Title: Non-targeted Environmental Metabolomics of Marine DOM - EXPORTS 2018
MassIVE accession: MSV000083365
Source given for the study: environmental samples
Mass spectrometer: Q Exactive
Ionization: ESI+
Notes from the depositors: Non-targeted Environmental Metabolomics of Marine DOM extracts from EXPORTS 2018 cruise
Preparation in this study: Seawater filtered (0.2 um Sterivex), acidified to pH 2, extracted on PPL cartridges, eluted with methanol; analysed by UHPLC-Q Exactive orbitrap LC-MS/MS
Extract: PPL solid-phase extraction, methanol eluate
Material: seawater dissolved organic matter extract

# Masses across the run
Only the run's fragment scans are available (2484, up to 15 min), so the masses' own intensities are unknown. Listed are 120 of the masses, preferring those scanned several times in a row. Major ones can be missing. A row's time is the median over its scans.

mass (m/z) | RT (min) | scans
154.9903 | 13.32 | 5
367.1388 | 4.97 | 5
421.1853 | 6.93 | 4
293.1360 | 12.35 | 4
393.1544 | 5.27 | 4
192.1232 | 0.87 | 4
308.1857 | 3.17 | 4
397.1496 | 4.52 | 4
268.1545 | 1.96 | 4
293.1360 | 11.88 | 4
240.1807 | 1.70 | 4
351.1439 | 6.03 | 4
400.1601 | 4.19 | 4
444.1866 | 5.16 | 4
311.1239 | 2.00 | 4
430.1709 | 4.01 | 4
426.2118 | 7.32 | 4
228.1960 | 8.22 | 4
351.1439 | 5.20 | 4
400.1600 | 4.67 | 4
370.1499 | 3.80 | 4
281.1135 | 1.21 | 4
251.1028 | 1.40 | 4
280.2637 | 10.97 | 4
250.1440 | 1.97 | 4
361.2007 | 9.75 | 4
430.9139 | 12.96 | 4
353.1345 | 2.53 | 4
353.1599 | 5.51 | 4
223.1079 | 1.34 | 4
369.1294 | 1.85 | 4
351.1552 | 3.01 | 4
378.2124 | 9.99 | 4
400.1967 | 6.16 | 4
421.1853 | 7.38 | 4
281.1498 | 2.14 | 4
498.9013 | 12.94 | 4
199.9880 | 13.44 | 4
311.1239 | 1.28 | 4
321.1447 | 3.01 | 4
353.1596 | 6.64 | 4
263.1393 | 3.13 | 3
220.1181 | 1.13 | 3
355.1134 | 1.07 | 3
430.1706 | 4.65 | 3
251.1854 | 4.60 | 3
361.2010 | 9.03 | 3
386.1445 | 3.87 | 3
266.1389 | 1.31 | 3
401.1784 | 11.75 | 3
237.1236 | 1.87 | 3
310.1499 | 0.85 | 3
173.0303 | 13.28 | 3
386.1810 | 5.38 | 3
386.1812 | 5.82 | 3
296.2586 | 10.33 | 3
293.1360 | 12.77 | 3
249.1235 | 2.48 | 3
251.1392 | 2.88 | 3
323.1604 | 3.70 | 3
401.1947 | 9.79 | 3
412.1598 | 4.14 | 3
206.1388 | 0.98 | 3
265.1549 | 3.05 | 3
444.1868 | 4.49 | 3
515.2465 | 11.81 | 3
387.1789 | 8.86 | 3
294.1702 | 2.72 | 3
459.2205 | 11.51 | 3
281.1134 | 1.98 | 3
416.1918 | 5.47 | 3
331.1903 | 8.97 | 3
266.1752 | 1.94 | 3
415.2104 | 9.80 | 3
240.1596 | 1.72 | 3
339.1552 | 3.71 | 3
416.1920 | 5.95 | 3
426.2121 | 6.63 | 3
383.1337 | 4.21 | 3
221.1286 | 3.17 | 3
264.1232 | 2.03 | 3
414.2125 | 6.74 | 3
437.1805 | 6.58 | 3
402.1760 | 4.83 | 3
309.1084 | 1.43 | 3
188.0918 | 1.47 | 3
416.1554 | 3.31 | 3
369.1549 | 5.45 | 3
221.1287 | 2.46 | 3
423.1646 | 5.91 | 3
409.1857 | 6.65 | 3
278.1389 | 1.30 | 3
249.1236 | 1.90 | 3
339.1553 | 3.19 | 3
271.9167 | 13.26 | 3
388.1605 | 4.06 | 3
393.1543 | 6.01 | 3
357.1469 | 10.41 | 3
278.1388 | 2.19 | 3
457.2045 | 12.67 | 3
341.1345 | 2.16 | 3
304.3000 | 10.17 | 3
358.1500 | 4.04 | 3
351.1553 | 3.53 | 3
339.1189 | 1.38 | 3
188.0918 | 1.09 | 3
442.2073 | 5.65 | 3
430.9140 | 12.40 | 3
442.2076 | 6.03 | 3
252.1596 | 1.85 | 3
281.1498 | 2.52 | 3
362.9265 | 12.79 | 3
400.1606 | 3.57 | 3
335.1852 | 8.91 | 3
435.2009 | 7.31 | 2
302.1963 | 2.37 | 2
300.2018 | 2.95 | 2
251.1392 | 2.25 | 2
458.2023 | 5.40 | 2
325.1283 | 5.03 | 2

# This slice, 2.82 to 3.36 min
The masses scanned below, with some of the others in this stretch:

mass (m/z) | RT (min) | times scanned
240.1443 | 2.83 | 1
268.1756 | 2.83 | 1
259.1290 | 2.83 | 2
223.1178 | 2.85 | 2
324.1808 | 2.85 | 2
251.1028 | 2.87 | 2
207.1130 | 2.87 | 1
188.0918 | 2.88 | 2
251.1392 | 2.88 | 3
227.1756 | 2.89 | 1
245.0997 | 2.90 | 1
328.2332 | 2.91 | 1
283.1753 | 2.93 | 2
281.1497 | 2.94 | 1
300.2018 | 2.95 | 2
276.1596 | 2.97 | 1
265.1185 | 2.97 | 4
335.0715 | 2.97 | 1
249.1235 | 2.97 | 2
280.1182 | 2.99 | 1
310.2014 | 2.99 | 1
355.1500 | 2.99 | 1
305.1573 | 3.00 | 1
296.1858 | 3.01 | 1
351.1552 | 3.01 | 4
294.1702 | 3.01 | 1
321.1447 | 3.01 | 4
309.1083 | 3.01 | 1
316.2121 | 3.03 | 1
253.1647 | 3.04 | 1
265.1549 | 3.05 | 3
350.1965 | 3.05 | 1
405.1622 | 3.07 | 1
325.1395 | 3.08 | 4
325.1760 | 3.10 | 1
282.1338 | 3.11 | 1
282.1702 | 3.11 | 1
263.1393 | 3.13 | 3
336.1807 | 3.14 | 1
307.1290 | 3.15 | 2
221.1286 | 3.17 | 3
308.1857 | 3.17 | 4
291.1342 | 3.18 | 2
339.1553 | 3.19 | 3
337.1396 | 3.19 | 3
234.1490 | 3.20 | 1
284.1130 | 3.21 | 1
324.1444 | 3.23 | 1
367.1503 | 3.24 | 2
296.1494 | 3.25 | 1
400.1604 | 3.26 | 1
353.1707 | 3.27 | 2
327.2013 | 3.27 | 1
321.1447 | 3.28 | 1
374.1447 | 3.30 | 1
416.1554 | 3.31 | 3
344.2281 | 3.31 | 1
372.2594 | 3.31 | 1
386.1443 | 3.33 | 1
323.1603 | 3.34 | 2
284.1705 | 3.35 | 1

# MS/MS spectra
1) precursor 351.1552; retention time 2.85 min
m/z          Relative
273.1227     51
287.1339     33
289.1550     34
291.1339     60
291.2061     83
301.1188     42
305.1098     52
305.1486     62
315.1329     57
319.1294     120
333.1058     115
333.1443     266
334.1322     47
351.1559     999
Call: Best ion formula, uncertain: C17H23N2O6+.
Peaks:
351.1559 = precursor
333.1443 = C17H21N2O5+ loss of H2O
319.1294 = C16H19N2O5+ loss of CH4O
301.1188 = C16H17N2O4+
291.1339 = C15H19N2O4+ loss of C2H4O2
289.1550 = C16H21N2O3+ loss of CH2O3
273.1227 = C15H17N2O3+ loss of C2H6O3

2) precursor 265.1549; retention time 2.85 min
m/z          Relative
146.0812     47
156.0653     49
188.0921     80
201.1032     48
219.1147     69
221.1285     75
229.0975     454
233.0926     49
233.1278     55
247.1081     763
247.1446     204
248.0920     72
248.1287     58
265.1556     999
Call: The ion is C14H21N2O3+. This scan alone may not settle the call.

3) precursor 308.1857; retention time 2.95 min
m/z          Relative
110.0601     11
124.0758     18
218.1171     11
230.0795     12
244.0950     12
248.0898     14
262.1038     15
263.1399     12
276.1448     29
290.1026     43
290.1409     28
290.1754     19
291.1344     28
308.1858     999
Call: Best ion formula, uncertain: C17H26NO4+. This scan alone may not settle the call.

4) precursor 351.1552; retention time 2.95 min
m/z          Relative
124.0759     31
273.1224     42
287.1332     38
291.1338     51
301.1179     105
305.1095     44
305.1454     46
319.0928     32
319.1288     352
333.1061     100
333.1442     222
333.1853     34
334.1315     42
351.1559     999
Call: Best ion formula, uncertain: C17H23N2O6+.
Peaks:
351.1559 = precursor
333.1442 = C17H21N2O5+ loss of H2O
319.1288 = C16H19N2O5+ loss of CH4O
301.1179 = C16H17N2O4+
291.1338 = C15H19N2O4+ loss of C2H4O2
124.0759 = C7H10NO+

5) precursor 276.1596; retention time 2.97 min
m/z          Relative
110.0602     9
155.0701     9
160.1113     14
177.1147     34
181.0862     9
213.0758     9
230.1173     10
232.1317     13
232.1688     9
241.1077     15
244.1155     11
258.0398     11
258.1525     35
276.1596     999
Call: The ion is C16H22NO3+.
Peaks:
276.1596 = precursor
232.1688 = C15H22NO+ loss of CO2
230.1173 = C14H16NO2+ loss of C2H6O
181.0862 = C10H13O3+ loss of C6H9N
160.1113 = C11H14N+
155.0701 = C8H11O3+
110.0602 = C6H8NO+

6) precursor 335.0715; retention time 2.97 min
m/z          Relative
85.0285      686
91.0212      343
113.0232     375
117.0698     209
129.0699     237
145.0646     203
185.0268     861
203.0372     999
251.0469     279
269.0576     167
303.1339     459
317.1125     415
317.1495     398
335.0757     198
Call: Reads as calcium adduct ion (CaC11H21NO6S+).

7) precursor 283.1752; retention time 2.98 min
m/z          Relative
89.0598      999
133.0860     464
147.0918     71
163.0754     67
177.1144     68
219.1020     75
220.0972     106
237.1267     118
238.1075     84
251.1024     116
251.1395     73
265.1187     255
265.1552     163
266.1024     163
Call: Fragments with one fitting formula: 147.0918 C9H11N2+, 133.0860 C6H13O3+, 89.0598 C4H9O2+. Tentative formulas, best first: C12H27O7+ 0.12.

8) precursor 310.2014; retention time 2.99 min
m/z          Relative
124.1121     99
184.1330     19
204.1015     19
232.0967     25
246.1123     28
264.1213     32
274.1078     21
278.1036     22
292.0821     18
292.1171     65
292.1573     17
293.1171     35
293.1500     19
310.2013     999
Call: Fragments with one fitting formula: 124.1121 C8H14N+.

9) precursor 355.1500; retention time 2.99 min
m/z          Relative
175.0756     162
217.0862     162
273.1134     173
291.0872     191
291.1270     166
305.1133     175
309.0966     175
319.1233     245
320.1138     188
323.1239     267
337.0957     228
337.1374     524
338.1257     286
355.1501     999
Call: The ion is C16H23N2O7+. Another ion of the same compound would help confirm this.
Peaks:
355.1501 = precursor
323.1239 = C15H19N2O6+ loss of CH4O
320.1138 = C16H18NO6+ loss of H2O + NH3
309.0966 = C15H17O7+ loss of CH6N2
305.1133 = C15H17N2O5+
291.0872 = C15H15O6+
217.0862 = C13H13O3+
175.0756 = C11H11O2+

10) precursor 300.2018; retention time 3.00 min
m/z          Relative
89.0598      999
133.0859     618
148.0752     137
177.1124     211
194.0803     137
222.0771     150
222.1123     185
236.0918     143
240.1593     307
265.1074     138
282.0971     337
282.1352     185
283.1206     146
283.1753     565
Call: Best ion formula, uncertain: C12H30NO7+.

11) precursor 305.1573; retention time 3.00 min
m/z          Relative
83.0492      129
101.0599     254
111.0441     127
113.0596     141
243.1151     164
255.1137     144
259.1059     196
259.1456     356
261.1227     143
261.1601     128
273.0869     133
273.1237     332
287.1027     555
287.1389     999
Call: Fragments with one fitting formula: 113.0596 C6H9O2+, 111.0441 C6H7O2+, 101.0599 C5H9O2+, 83.0492 C5H7O+.

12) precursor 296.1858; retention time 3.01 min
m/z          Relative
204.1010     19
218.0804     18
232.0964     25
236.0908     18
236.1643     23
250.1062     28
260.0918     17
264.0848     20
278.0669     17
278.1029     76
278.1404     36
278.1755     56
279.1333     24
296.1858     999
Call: Best ion formula, uncertain: C16H26NO4+.

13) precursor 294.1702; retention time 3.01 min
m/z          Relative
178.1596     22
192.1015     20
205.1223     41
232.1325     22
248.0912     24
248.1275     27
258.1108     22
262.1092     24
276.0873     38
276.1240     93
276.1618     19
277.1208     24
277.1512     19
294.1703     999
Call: Best ion formula, uncertain: C16H24NO4+.

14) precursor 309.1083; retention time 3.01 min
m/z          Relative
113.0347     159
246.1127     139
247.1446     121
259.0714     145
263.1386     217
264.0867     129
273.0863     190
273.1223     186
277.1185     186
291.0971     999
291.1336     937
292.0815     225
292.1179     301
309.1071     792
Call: Best ion formula, uncertain: C14H17N2O6+.
Peaks:
309.1071 = precursor
292.0815 = C14H14NO6+ loss of NH3
291.0971 = C14H15N2O5+ loss of H2O
273.0863 = C14H13N2O4+ loss of 2 H2O
264.0867 = C13H14NO5+ loss of CH3NO
259.0714 = C13H11N2O4+
113.0347 = C4H5N2O2+

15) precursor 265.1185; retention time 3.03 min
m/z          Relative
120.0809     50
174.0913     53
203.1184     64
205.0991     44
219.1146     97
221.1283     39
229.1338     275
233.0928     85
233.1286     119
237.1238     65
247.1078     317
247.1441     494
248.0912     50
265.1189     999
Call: The ion is C13H17N2O4+.

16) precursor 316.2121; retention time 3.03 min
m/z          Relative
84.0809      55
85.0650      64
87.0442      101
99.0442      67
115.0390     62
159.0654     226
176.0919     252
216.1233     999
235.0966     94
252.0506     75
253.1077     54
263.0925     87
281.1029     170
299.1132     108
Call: Fragments with one fitting formula: 159.0654 C7H11O4+, 115.0390 C5H7O3+, 99.0442 C5H7O2+, 87.0442 C4H7O2+, 85.0650 C5H9O+, 84.0809 C5H10N+. Tentative formulas, best first: C16H30NO5+ 0.28.

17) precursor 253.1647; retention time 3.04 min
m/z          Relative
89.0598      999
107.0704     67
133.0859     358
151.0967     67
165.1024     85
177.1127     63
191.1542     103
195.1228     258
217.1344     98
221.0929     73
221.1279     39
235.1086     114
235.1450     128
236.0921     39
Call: Tentative formulas, best first: C11H25O6+ 0.63. Top candidate: [M+H]+ of C11H24O6. Under C11H25O6+: peaks explained: 195.1228 C8H19O5+, 177.1127 C8H17O4+, 151.0967 C6H15O4+, 133.0859 C6H13O3+, 107.0704 C4H11O3+, 89.0598 C4H9O2+.

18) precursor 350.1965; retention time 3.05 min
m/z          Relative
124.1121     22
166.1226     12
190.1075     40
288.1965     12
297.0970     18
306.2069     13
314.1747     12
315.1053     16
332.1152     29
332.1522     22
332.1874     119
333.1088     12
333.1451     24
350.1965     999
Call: Best ion formula, uncertain: C19H28NO5+. This scan alone may not settle the call.

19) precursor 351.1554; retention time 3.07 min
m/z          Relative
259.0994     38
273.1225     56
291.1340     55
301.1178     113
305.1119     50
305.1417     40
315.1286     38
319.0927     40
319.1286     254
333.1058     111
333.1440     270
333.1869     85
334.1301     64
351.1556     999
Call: Best ion formula, uncertain: C17H23N2O6+.
Peaks:
351.1556 = precursor
333.1440 = C17H21N2O5+ loss of H2O
319.1286 = C16H19N2O5+ loss of CH4O
301.1178 = C16H17N2O4+
291.1340 = C15H19N2O4+ loss of C2H4O2

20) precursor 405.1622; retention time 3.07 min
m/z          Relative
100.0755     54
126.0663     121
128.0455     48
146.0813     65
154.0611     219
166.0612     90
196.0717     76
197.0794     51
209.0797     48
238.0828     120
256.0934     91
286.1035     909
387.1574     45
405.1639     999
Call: Fragments with one fitting formula: 154.0611 C6H8N3O2+, 146.0813 C6H12NO3+, 126.0663 C5H8N3O+, 100.0755 C5H10NO+. Tentative formulas, best first: C15H25N4O9+ 0.37.

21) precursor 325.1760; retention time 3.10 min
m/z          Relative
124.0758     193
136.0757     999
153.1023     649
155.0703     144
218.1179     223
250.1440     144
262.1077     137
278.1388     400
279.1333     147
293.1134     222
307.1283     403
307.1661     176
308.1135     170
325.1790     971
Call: Losses from the precursor: H2O to 307.1661, C2H6O to 279.1333, C2H5NO2 to 250.1440. Fragments with one fitting formula: 155.0703 C8H11O3+, 153.1023 C8H13N2O+, 136.0757 C8H10NO+, 124.0758 C7H10NO+.

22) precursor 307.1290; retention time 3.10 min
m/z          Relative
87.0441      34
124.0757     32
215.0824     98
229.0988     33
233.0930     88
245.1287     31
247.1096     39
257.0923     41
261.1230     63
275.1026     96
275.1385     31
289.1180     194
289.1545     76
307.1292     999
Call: Best ion formula, uncertain: C15H19N2O5+. Possibly formed in the source.
Peaks:
307.1292 = precursor
289.1180 = C15H17N2O4+ loss of H2O
275.1026 = C14H15N2O4+ loss of CH4O
261.1230 = C14H17N2O3+ loss of CH2O2
257.0923 = C14H13N2O3+
245.1287 = C14H17N2O2+ loss of CH2O3
233.0930 = C12H13N2O3+ loss of C3H6O2
215.0824 = C12H11N2O2+ loss of C3H8O3
124.0757 = C7H10NO+
87.0441 = C4H7O2+

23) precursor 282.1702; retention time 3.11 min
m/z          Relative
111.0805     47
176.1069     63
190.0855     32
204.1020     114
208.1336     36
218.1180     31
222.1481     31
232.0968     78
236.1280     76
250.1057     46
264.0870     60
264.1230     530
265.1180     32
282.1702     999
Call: Best ion formula, uncertain: C15H24NO4+.

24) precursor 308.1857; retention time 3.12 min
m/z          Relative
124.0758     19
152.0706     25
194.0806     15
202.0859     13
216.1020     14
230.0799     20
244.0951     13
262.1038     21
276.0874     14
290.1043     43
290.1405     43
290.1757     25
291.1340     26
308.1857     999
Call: Best ion formula, uncertain: C17H26NO4+.
Peaks:
308.1857 = precursor
290.1757 = C17H24NO3+ loss of H2O
194.0806 = C10H12NO3+
152.0706 = C8H10NO2+
124.0758 = C7H10NO+

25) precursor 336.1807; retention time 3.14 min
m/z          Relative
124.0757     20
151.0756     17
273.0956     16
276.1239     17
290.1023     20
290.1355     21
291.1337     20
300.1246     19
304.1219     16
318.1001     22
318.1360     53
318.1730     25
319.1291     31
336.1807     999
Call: Best ion formula, uncertain: C18H26NO5+.

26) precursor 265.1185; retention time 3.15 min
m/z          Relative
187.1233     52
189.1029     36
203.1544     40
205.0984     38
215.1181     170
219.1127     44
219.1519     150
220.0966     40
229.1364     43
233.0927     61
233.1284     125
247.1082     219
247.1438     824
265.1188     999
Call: The ion is C13H17N2O4+.

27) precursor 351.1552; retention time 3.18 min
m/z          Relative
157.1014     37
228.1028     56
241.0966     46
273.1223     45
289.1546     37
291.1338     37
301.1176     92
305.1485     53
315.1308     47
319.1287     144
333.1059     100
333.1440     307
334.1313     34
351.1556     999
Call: Best ion formula, uncertain: C17H23N2O6+.
Peaks:
351.1556 = precursor
333.1440 = C17H21N2O5+ loss of H2O
319.1287 = C16H19N2O5+ loss of CH4O
301.1176 = C16H17N2O4+
291.1338 = C15H19N2O4+ loss of C2H4O2
289.1546 = C16H21N2O3+ loss of CH2O3
241.0966 = C14H13N2O2+
228.1028 = C14H14NO2+
157.1014 = C12H13+

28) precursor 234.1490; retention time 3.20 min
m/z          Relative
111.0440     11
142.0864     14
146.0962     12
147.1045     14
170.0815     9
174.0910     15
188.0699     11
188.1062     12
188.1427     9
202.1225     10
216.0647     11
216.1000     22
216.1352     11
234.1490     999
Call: The ion is C14H20NO2+.
Peaks:
234.1490 = precursor
202.1225 = C13H16NO+ loss of CH4O
188.1427 = C13H18N+ loss of CH2O2
188.1062 = C12H14NO+ loss of C2H6O
174.0910 = C11H12NO+ loss of C3H8O
147.1045 = C10H13N+•
146.0962 = C10H12N+ loss of C4H8O2
142.0864 = C7H12NO2+ loss of C7H8
111.0440 = C6H7O2+

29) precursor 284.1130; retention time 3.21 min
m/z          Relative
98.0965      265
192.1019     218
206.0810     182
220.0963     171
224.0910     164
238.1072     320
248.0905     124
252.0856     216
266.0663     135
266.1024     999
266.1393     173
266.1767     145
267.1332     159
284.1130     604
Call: Likely formula C13H17NO6 ([M+H]+, ion C13H18NO6+). This scan alone may not settle the call.
Peaks:
284.1130 = precursor
266.1024 = C13H16NO5+ loss of H2O
238.1072 = C12H16NO4+ loss of CH2O2
224.0910 = C11H14NO4+ loss of C2H4O2
220.0963 = C12H14NO3+ loss of CH2O2 + H2O
206.0810 = C11H12NO3+ loss of C2H6O3
192.1019 = C11H14NO2+ loss of C2H4O4
98.0965 = C6H12N+

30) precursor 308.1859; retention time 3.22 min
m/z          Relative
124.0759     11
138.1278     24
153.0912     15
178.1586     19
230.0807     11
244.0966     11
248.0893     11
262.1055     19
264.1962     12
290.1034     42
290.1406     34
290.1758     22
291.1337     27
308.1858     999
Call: Best ion formula, uncertain: C17H26NO4+. This scan alone may not settle the call.

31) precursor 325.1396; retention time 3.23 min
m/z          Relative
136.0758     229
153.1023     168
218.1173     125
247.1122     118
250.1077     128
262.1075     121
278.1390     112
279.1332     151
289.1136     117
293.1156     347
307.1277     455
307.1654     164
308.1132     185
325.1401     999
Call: The ion is C15H21N2O6+.
Peaks:
325.1401 = precursor
308.1132 = C15H18NO6+ loss of NH3
279.1332 = C14H19N2O4+ loss of CH2O2
262.1075 = C14H16NO4+ loss of CH5NO2
250.1077 = C13H16NO4+ loss of C2H5NO2
218.1173 = C13H16NO2+
153.1023 = C8H13N2O+
136.0758 = C8H10NO+

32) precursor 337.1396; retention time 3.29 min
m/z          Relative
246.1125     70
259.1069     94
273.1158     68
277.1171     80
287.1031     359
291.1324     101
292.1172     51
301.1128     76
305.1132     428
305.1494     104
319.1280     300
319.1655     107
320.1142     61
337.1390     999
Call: The ion is C16H21N2O6+.

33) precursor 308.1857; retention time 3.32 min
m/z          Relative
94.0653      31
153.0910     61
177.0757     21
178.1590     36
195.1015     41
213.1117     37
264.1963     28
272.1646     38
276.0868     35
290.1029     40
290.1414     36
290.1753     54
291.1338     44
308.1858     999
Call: Best ion formula, uncertain: C17H26NO4+.
Peaks:
308.1858 = precursor
290.1753 = C17H24NO3+ loss of H2O
272.1646 = C17H22NO2+ loss of 2 H2O
264.1963 = C16H26NO2+ loss of CO2
213.1117 = C11H17O4+ loss of C6H9N
195.1015 = C11H15O3+
178.1590 = C12H20N+
153.0910 = C9H13O2+
94.0653 = C6H8N+

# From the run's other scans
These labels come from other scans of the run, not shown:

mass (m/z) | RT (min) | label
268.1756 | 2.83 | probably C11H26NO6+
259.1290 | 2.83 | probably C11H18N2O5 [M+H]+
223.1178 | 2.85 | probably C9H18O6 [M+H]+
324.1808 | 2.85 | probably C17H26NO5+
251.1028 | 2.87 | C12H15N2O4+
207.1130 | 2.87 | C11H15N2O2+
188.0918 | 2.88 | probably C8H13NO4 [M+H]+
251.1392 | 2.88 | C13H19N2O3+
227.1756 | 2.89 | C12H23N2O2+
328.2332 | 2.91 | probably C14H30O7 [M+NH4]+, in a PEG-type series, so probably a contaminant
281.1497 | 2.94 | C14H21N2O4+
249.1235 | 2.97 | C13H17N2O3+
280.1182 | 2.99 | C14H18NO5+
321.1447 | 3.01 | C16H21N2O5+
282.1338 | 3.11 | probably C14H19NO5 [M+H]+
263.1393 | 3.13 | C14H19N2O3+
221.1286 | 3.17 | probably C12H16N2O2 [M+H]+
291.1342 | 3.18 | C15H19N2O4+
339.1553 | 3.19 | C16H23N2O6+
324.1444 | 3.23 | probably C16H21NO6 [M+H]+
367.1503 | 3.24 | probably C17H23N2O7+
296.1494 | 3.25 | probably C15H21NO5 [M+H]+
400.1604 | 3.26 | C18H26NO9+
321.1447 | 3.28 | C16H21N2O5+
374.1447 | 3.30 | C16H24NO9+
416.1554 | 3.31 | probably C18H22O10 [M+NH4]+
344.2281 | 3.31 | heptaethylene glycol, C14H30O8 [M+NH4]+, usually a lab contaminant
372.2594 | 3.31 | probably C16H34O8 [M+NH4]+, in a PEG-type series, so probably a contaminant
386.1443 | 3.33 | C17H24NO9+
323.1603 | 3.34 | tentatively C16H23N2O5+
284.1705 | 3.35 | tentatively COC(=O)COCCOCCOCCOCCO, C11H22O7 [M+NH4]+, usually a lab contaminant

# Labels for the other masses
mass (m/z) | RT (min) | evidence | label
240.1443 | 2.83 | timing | probably [M+NH4]+ of the molecule that gives 223.1178 (C9H18O6)
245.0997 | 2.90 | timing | probably [M+Na]+ of the molecule that gives 223.1178 (C9H18O6)
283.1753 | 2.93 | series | likely a PEG-type polymer or detergent, one of a series with steps of C2H4O
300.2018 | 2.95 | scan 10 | tentatively C12H30NO7+, in a PEG-type series, so probably a contaminant
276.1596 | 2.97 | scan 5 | C16H22NO3+
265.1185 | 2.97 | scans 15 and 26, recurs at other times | probably C13H17N2O4+ (perhaps background, or a peak's tail)
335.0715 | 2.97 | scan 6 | probably a calcium adduct ion
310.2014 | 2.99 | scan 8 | unassigned
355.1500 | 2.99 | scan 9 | probably C16H23N2O7+
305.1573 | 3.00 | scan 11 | unassigned
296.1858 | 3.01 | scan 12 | tentatively C16H26NO4+
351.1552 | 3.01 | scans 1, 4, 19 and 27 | tentatively C17H23N2O6+
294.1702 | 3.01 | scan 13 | tentatively C16H24NO4+
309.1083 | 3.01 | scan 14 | tentatively C14H17N2O6+
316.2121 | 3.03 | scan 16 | unassigned
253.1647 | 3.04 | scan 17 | unassigned
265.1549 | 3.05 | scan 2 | probably C14H21N2O3+
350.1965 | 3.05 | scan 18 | tentatively C19H28NO5+
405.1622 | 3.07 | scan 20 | unassigned
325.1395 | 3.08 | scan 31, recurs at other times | C15H21N2O6+ (perhaps background, or a peak's tail)
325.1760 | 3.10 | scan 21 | unassigned
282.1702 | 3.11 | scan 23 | tentatively C15H24NO4+
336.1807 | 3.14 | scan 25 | tentatively C18H26NO5+
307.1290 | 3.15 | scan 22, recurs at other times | tentatively C15H19N2O5+ (perhaps background, or a peak's tail)
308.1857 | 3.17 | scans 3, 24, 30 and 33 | tentatively C17H26NO4+
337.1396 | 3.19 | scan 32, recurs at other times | probably C16H21N2O6+ (perhaps background, or a peak's tail)
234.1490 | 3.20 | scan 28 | C14H20NO2+
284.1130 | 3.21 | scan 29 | probably C13H17NO6 [M+H]+
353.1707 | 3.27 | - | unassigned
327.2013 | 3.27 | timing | probably [M+H]+ of the molecule that gives 344.2281 (heptaethylene glycol), usually a lab contaminant

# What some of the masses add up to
- At 2.85 min, 3 masses probably come from one molecule, C9H18O6: 223.1178 [M+H]+, 245.0997 [M+Na]+ and 240.1443 [M+NH4]+.
- At 3.31 min, 2 masses probably come from one molecule, heptaethylene glycol (C14H30O8), usually a lab contaminant: 344.2281 [M+NH4]+ and 327.2013 [M+H]+.